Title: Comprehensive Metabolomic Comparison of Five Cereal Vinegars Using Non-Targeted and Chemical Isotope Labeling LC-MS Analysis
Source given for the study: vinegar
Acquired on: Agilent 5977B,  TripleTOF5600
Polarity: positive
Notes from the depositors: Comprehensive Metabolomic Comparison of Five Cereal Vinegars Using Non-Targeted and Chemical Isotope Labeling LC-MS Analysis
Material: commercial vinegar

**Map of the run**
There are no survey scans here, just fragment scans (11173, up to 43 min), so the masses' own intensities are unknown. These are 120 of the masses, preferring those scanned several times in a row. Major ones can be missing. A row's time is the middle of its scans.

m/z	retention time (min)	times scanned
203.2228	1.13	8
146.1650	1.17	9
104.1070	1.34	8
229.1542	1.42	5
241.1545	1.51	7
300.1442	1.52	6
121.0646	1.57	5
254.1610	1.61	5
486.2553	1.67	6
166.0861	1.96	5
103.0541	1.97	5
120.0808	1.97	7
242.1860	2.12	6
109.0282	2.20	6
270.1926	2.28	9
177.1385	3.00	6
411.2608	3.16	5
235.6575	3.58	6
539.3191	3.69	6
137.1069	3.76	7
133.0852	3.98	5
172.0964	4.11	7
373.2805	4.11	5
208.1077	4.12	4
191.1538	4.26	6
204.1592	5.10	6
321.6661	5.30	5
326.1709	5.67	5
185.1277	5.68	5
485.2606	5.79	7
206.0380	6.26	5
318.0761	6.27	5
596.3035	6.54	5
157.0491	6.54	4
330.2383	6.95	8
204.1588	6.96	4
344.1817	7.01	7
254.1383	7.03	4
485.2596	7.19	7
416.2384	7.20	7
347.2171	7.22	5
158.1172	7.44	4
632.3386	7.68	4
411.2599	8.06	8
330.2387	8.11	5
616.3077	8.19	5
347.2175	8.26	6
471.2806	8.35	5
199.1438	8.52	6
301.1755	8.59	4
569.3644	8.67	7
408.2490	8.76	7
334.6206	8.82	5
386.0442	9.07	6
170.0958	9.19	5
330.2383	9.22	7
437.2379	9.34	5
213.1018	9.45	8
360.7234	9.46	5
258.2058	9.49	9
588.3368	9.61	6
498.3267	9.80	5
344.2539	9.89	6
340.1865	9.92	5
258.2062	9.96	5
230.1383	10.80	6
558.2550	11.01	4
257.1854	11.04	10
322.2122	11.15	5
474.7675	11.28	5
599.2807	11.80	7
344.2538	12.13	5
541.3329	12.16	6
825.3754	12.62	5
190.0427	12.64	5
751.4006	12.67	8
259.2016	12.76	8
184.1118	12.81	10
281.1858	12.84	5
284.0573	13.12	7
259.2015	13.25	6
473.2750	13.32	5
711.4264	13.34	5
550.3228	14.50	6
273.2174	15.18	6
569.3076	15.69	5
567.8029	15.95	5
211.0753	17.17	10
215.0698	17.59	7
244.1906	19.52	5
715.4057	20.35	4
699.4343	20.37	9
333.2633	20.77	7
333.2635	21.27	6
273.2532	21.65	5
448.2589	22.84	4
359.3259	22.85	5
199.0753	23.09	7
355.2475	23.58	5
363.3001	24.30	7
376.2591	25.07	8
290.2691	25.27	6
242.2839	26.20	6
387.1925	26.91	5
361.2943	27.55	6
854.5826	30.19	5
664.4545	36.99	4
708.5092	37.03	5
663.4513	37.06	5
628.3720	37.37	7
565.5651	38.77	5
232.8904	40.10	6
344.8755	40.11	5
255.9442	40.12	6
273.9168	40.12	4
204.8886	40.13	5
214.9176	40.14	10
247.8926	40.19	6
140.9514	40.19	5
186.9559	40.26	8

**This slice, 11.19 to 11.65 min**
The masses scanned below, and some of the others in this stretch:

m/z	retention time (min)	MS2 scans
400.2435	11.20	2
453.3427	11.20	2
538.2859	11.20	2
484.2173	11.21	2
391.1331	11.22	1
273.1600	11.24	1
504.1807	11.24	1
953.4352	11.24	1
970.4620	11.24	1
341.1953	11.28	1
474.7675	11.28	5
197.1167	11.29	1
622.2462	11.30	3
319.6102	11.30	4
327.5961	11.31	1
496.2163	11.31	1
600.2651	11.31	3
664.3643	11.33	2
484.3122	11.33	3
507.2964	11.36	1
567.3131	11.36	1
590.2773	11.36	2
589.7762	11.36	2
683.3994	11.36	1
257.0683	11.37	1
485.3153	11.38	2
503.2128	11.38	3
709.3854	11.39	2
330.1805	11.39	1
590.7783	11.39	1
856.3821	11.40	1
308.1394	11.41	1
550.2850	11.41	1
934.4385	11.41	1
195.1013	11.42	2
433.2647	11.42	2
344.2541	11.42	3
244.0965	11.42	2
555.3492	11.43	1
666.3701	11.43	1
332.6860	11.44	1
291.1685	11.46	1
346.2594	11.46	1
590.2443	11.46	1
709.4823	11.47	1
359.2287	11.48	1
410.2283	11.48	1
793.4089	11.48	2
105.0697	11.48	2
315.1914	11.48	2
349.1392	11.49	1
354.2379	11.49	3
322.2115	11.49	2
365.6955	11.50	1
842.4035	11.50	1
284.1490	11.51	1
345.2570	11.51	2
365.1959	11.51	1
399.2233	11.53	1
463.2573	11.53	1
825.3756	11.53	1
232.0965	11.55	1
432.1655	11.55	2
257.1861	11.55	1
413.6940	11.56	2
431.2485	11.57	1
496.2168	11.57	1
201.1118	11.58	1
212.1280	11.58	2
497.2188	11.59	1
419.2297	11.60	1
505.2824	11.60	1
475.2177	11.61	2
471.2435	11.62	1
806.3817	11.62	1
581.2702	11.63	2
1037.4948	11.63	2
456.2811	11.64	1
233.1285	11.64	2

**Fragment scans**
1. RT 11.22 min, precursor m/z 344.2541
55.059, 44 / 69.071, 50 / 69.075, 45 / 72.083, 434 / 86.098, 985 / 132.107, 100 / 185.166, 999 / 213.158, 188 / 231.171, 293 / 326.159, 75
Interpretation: Best ion formula, uncertain: C17H34N3O4+. This spectrum alone may not be enough to confirm it.

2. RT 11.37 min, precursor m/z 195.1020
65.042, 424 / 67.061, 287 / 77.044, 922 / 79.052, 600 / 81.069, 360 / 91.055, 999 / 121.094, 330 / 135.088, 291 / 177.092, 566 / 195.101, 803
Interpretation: Mass differences fit H2O to 177.092. Peaks explained: 177.092 C11H13O2+, 91.055 C7H7+. Best ion formula, uncertain: C11H15O3+. Much of the strong signal is not assigned to this ion.

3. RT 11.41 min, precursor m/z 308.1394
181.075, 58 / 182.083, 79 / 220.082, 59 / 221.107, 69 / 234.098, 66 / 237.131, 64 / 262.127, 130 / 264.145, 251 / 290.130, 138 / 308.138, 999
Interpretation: Mass differences fit H2O to 290.130.

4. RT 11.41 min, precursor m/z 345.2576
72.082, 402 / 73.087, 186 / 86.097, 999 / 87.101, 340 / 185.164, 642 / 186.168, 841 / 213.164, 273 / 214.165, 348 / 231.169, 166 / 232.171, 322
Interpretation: Composition C17H34N3O4+; not identified further. What was isolated is the M+1 isotope of that ion.

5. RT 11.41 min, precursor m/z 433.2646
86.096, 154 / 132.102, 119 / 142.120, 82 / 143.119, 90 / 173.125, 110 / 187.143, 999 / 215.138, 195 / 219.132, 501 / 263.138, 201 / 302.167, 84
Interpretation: Peaks explained: 215.138 C10H19N2O3+, 187.143 C9H19N2O2+, 132.102 C6H14NO2+, 86.096 C5H12N+. C19H37N4O7+; most likely C19H36N4O7 as [M+H]+. No structure assigned. Confidence 0.95. Likely class: Polypeptides.

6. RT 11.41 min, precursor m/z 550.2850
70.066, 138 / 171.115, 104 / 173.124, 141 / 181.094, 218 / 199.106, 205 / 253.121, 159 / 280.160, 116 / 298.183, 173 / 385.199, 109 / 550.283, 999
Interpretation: Assigned ions: 298.183 C19H24NO2+, 70.066 C4H8N+. Best ion formula, uncertain: C26H40N5O8+. Confidence 0.81.
Ranked candidates for C26H39N5O8 [M+H]+: 0.09 CC(C)C(NC(=O)C(NC(=O)C1CCCN1)C(C)O)C(=O)NC(CO)C(=O)NC(Cc1ccccc1)C(=O)O (in silico); 0.03 CC(C)CC(NC(=O)C(N)CO)C(=O)NC(CO)C(=O)N1CCCC1C(=O)NC(Cc1ccccc1)C(=O)O; 0.88 other

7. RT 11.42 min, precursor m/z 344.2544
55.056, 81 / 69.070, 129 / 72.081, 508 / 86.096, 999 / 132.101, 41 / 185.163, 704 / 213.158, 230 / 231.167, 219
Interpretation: Fragments: 213.158 C11H21N2O2+, 86.096 C5H12N+, 72.081 C4H10N+, 69.070 C5H9+. C17H34N3O4+; most likely C17H33N3O4 as [M+H]+. No structure assigned. Confidence 0.98. Likely class: Polypeptides.
Ranked candidates for C17H33N3O4 [M+H]+: 0.06 Val-Ile-Ile, CCC(C)C(NC(=O)C(NC(=O)C(N)C(C)C)C(C)CC)C(=O)O; 0.04 Val-Ile-Leu, CCC(C)C(NC(=O)C(N)C(C)C)C(=O)NC(CC(C)C)C(=O)O; 0.03 Val-Leu-Ile, CCC(C)C(NC(=O)C(CC(C)C)NC(=O)C(N)C(C)C)C(=O)O; 0.87 other

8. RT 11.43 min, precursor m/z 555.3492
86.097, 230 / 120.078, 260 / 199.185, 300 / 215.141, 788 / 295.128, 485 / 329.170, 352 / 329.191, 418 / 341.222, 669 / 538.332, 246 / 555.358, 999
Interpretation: By mass alone: 86.097 C5H12N+.

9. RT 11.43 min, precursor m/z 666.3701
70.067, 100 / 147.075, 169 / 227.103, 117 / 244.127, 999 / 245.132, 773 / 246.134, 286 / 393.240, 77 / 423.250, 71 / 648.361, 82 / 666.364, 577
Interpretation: Best ion formula, uncertain: C31H50N7O9+. What was isolated is the M+2 isotope of that ion. Confidence 0.59.

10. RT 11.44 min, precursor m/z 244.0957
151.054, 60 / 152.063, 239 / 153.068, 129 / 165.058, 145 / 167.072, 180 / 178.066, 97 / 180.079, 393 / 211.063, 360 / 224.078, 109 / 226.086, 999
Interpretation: Peaks explained: 226.086 C14H12NO2+, 178.066 C13H8N+. C14H14NO3+; most likely C14H13NO3 as [M+H]+. No structure assigned. Confidence 0.96.

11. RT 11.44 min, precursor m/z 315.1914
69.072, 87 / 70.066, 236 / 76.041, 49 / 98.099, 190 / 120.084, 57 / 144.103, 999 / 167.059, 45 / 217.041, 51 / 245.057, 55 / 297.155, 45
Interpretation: Assigned product ions: 144.103 C7H14NO2+, 70.066 C4H8N+. C15H27N2O5+; most likely C15H26N2O5 as [M+H]+. No structure assigned. Confidence 0.88. Likely class: Carboxylic acids and derivatives.

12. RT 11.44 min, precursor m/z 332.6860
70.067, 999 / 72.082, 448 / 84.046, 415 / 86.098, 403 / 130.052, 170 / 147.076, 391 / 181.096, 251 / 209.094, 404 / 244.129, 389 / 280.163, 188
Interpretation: By mass alone: 84.046 C4H6NO+, 72.082 C4H10N+.

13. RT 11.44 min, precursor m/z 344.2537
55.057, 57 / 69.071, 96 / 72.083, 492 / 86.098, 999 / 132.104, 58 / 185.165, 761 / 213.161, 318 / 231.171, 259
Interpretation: Fragments: 231.171 C11H23N2O3+, 213.161 C11H21N2O2+, 185.165 C10H21N2O+, 86.098 C5H12N+. C17H34N3O4+; most likely C17H33N3O4 as [M+H]+. No structure assigned. Confidence 0.98. Likely class: Polypeptides.
Ranked candidates for C17H33N3O4 [M+H]+: 0.06 Val-Ile-Ile, CCC(C)C(NC(=O)C(NC(=O)C(N)C(C)C)C(C)CC)C(=O)O; 0.04 Val-Ile-Leu, CCC(C)C(NC(=O)C(N)C(C)C)C(=O)NC(CC(C)C)C(=O)O; 0.03 Val-Leu-Ile, CCC(C)C(NC(=O)C(CC(C)C)NC(=O)C(N)C(C)C)C(=O)O; 0.87 other

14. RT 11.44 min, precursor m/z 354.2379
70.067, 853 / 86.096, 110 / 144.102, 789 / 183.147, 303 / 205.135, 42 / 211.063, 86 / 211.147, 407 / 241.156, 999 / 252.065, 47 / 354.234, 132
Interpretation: Best ion formula, uncertain: C18H32N3O4+. This spectrum alone may not be enough to confirm it. Confidence 0.64.

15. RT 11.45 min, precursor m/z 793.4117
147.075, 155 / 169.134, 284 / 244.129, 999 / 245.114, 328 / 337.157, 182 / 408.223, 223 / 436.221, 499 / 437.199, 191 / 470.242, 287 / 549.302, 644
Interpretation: By mass alone: 169.134 C9H17N2O+, 147.075 C5H11N2O3+.

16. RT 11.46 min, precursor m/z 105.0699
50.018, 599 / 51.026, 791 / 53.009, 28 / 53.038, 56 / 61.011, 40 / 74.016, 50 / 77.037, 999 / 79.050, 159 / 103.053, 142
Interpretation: Best ion formula, uncertain: C8H9+. Possibly formed in the source. Much of the strong signal is not assigned to this ion.

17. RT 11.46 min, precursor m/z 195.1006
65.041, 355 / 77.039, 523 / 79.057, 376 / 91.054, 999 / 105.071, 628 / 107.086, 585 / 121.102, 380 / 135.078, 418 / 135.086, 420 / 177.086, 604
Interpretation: Mass differences fit C2H2O3 to 121.102. Assigned product ions: 121.102 C9H13+, 107.086 C8H11+, 105.071 C8H9+, 91.054 C7H7+, 77.039 C6H5+. C11H15O3+; most likely C11H14O3 as [M+H]+. No structure assigned.

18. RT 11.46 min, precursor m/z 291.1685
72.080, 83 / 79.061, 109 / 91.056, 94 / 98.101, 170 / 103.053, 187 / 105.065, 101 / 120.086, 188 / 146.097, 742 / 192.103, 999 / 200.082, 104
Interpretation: Peaks explained: 192.103 C11H14NO2+, 146.097 C10H12N+, 105.065 C3H9N2O2+, 72.080 C4H10N+. C16H23N2O3+; most likely C16H22N2O3 as [M+H]+. No structure assigned. Confidence 0.76.
Ranked candidates for C16H22N2O3 [M+H]+: 0.18 CC(NC(Cc1ccccc1)C(=O)O)C(=O)N1CCCC1 (in silico); 0.82 other

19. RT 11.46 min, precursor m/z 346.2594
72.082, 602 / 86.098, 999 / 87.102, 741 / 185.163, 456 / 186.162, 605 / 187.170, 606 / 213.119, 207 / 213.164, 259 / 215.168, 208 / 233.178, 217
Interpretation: By mass alone: 86.098 C5H12N+.

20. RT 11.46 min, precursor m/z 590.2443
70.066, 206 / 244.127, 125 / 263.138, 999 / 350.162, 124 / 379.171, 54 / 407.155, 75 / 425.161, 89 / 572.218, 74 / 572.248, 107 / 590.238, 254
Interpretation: By mass alone: 70.066 C4H8N+.

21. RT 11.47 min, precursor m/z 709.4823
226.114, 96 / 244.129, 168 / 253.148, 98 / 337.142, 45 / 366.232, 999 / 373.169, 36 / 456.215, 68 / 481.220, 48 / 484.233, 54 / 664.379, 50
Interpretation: Appears at about the same time as scan 7, and together they fit one molecule, C17H33N3O4, as [M+H]+ there and [2M+Na]+ here. [2M+Na]+ of C17H33N3O4; a weak lead is Val-Leu-Ile, CCC(C)C(NC(=O)C(CC(C)C)NC(=O)C(N)C(C)C)C(=O)O or something close to it. Confidence 0.51. Likely class: Polypeptides. Another ion of the same compound would help confirm this.

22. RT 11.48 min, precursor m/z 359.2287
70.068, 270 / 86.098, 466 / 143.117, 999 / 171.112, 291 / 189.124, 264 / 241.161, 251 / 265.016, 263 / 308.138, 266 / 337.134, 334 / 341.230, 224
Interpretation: Fragment formulas: 189.124 C8H17N2O3+, 86.098 C5H12N+. Best ion formula, uncertain: C16H31N4O5+.

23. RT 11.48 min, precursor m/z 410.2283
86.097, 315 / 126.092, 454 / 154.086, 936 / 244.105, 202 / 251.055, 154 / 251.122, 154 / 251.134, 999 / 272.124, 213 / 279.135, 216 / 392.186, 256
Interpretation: By mass alone: 126.092 C7H12NO+, 86.097 C5H12N+.

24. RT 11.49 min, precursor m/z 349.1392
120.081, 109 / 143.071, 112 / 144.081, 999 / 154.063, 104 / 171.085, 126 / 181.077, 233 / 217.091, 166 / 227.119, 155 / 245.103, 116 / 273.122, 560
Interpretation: By mass alone: 144.081 C10H10N+, 120.081 C8H10N+.

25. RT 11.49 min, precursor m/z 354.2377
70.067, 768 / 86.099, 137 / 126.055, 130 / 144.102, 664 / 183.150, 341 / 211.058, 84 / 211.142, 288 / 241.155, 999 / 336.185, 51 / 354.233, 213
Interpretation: Assigned product ions: 241.155 C12H21N2O3+, 183.150 C10H19N2O+, 144.102 C7H14NO2+. C18H32N3O4+; most likely C18H31N3O4 as [M+H]+. No structure assigned. Confidence 1.00.

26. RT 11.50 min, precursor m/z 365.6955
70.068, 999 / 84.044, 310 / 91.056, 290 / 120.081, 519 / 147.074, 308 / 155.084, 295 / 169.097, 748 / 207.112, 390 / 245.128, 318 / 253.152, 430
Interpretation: By mass alone: 120.081 C8H10N+.

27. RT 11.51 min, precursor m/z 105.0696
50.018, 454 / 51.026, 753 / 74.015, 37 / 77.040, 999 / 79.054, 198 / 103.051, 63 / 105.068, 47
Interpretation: Mass differences fit C2H4 to 77.040. Best ion formula, uncertain: C8H9+. Possibly formed in the source. Much of the strong signal is not assigned to this ion.

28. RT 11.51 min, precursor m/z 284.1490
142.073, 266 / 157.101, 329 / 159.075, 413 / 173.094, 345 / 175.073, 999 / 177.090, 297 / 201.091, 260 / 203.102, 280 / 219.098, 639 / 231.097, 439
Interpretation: No annotation.

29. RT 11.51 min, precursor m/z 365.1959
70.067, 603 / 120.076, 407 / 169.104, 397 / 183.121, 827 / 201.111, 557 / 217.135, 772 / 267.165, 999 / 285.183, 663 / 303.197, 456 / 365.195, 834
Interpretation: Unassigned.

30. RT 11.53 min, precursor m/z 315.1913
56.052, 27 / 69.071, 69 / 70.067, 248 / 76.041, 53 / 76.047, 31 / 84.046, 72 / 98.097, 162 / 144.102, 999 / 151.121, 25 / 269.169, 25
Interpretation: Fragment formulas: 144.102 C7H14NO2+, 98.097 C6H12N+, 69.071 C5H9+. C15H27N2O5+; most likely C15H26N2O5 as [M+H]+. No structure assigned. Confidence 0.89. Likely class: Carboxylic acids and derivatives.

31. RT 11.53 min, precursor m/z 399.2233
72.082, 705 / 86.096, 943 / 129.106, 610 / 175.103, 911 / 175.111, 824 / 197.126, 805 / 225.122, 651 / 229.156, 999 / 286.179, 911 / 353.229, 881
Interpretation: Best ion formula, uncertain: C18H31N4O6+. This spectrum alone may not be enough to confirm it.

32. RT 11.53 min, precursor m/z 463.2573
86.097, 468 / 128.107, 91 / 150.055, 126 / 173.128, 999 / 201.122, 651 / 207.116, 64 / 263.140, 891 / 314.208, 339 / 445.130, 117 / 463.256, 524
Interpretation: Assigned ions: 201.122 C9H17N2O3+, 173.128 C8H17N2O2+, 86.097 C5H12N+. C20H39N4O6S+; most likely C20H38N4O6S as [M+H]+. No structure assigned. Confidence 0.97.

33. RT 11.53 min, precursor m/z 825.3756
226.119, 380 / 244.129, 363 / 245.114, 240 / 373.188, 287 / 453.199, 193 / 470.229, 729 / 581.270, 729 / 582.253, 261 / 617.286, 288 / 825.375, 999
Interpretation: Unknown.

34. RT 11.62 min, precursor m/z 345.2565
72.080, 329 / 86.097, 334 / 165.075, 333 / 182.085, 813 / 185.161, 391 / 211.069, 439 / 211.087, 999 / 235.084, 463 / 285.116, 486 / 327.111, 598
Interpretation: By mass alone: 86.097 C5H12N+, 72.080 C4H10N+.

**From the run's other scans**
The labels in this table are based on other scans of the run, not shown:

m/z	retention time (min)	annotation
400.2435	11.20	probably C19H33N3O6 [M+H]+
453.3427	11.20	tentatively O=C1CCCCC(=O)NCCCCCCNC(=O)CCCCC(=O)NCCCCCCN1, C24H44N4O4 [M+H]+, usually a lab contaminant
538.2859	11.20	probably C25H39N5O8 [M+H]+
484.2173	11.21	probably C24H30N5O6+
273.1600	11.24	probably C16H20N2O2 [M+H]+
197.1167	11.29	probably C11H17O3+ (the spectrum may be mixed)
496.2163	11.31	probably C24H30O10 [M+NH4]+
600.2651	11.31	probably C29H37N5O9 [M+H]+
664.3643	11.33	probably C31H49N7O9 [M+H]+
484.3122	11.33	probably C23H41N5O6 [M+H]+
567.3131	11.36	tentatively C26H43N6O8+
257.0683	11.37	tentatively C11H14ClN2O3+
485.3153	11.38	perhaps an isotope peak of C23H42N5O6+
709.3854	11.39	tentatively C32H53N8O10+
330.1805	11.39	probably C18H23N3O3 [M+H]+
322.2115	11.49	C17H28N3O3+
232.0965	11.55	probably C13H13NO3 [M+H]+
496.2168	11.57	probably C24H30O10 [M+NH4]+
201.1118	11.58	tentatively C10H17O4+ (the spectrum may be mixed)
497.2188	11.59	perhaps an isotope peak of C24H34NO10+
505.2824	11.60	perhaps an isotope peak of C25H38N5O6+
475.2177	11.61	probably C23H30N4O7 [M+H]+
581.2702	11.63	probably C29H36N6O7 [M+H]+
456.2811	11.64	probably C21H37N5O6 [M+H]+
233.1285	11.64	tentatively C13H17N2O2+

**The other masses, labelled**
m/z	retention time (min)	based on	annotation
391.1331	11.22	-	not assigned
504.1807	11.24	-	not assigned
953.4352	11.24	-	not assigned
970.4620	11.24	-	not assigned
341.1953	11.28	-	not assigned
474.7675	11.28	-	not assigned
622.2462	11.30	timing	probably [M+Na]+ of the molecule that gives 600.2651 (C29H37N5O9)
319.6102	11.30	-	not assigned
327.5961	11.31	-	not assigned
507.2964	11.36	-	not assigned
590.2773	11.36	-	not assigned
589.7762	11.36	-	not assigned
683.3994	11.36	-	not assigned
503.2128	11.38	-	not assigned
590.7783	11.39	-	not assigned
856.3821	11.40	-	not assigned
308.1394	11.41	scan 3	not assigned
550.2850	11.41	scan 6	tentatively C26H40N5O8+
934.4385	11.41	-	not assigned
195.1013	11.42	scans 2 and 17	probably C11H14O3 [M+H]+
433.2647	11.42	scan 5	probably C19H36N4O7 [M+H]+
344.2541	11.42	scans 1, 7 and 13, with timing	probably [M+H]+ of the molecule that gives 709.4823 (tentatively Val-Leu-Ile or an isomer)
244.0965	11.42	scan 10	probably C14H13NO3 [M+H]+
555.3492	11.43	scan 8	not assigned
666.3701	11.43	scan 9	perhaps an isotope peak of C31H50N7O9+
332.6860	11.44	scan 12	not assigned
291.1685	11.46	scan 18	probably C16H22N2O3 [M+H]+
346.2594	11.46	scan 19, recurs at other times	not assigned (perhaps background, or a peak's tail)
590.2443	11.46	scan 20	not assigned
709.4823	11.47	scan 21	tentatively Val-Leu-Ile or an isomer, C17H33N3O4 [2M+Na]+
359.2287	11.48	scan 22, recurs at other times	tentatively C16H31N4O5+ (perhaps background, or a peak's tail)
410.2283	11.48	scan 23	not assigned
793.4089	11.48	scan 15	not assigned
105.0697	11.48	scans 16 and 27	tentatively C8H9+ (the spectrum may be mixed)
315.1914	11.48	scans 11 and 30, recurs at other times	probably C15H26N2O5 [M+H]+ (perhaps background, or a peak's tail)
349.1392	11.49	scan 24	not assigned
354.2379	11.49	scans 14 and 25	probably C18H31N3O4 [M+H]+
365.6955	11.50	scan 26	not assigned
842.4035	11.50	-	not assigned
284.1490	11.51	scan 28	not assigned
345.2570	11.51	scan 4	perhaps an isotope peak of C17H34N3O4+
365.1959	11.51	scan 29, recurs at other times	not assigned (perhaps background, or a peak's tail)
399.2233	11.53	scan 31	tentatively C18H31N4O6+
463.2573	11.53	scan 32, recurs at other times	probably C20H38N4O6S [M+H]+ (perhaps background, or a peak's tail)
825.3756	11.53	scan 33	not assigned
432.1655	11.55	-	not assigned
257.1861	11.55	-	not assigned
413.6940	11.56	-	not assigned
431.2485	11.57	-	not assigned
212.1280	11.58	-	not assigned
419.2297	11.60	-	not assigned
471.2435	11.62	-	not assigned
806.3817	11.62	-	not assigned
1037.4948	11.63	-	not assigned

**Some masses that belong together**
- At 11.31 min, 2 masses probably come from one molecule, C29H37N5O9: 600.2651 [M+H]+ and 622.2462 [M+Na]+.
- At 11.47 min, 2 masses probably come from one molecule, tentatively Val-Leu-Ile or an isomer (C17H33N3O4): 709.4823 [2M+Na]+ and 344.2541 [M+H]+.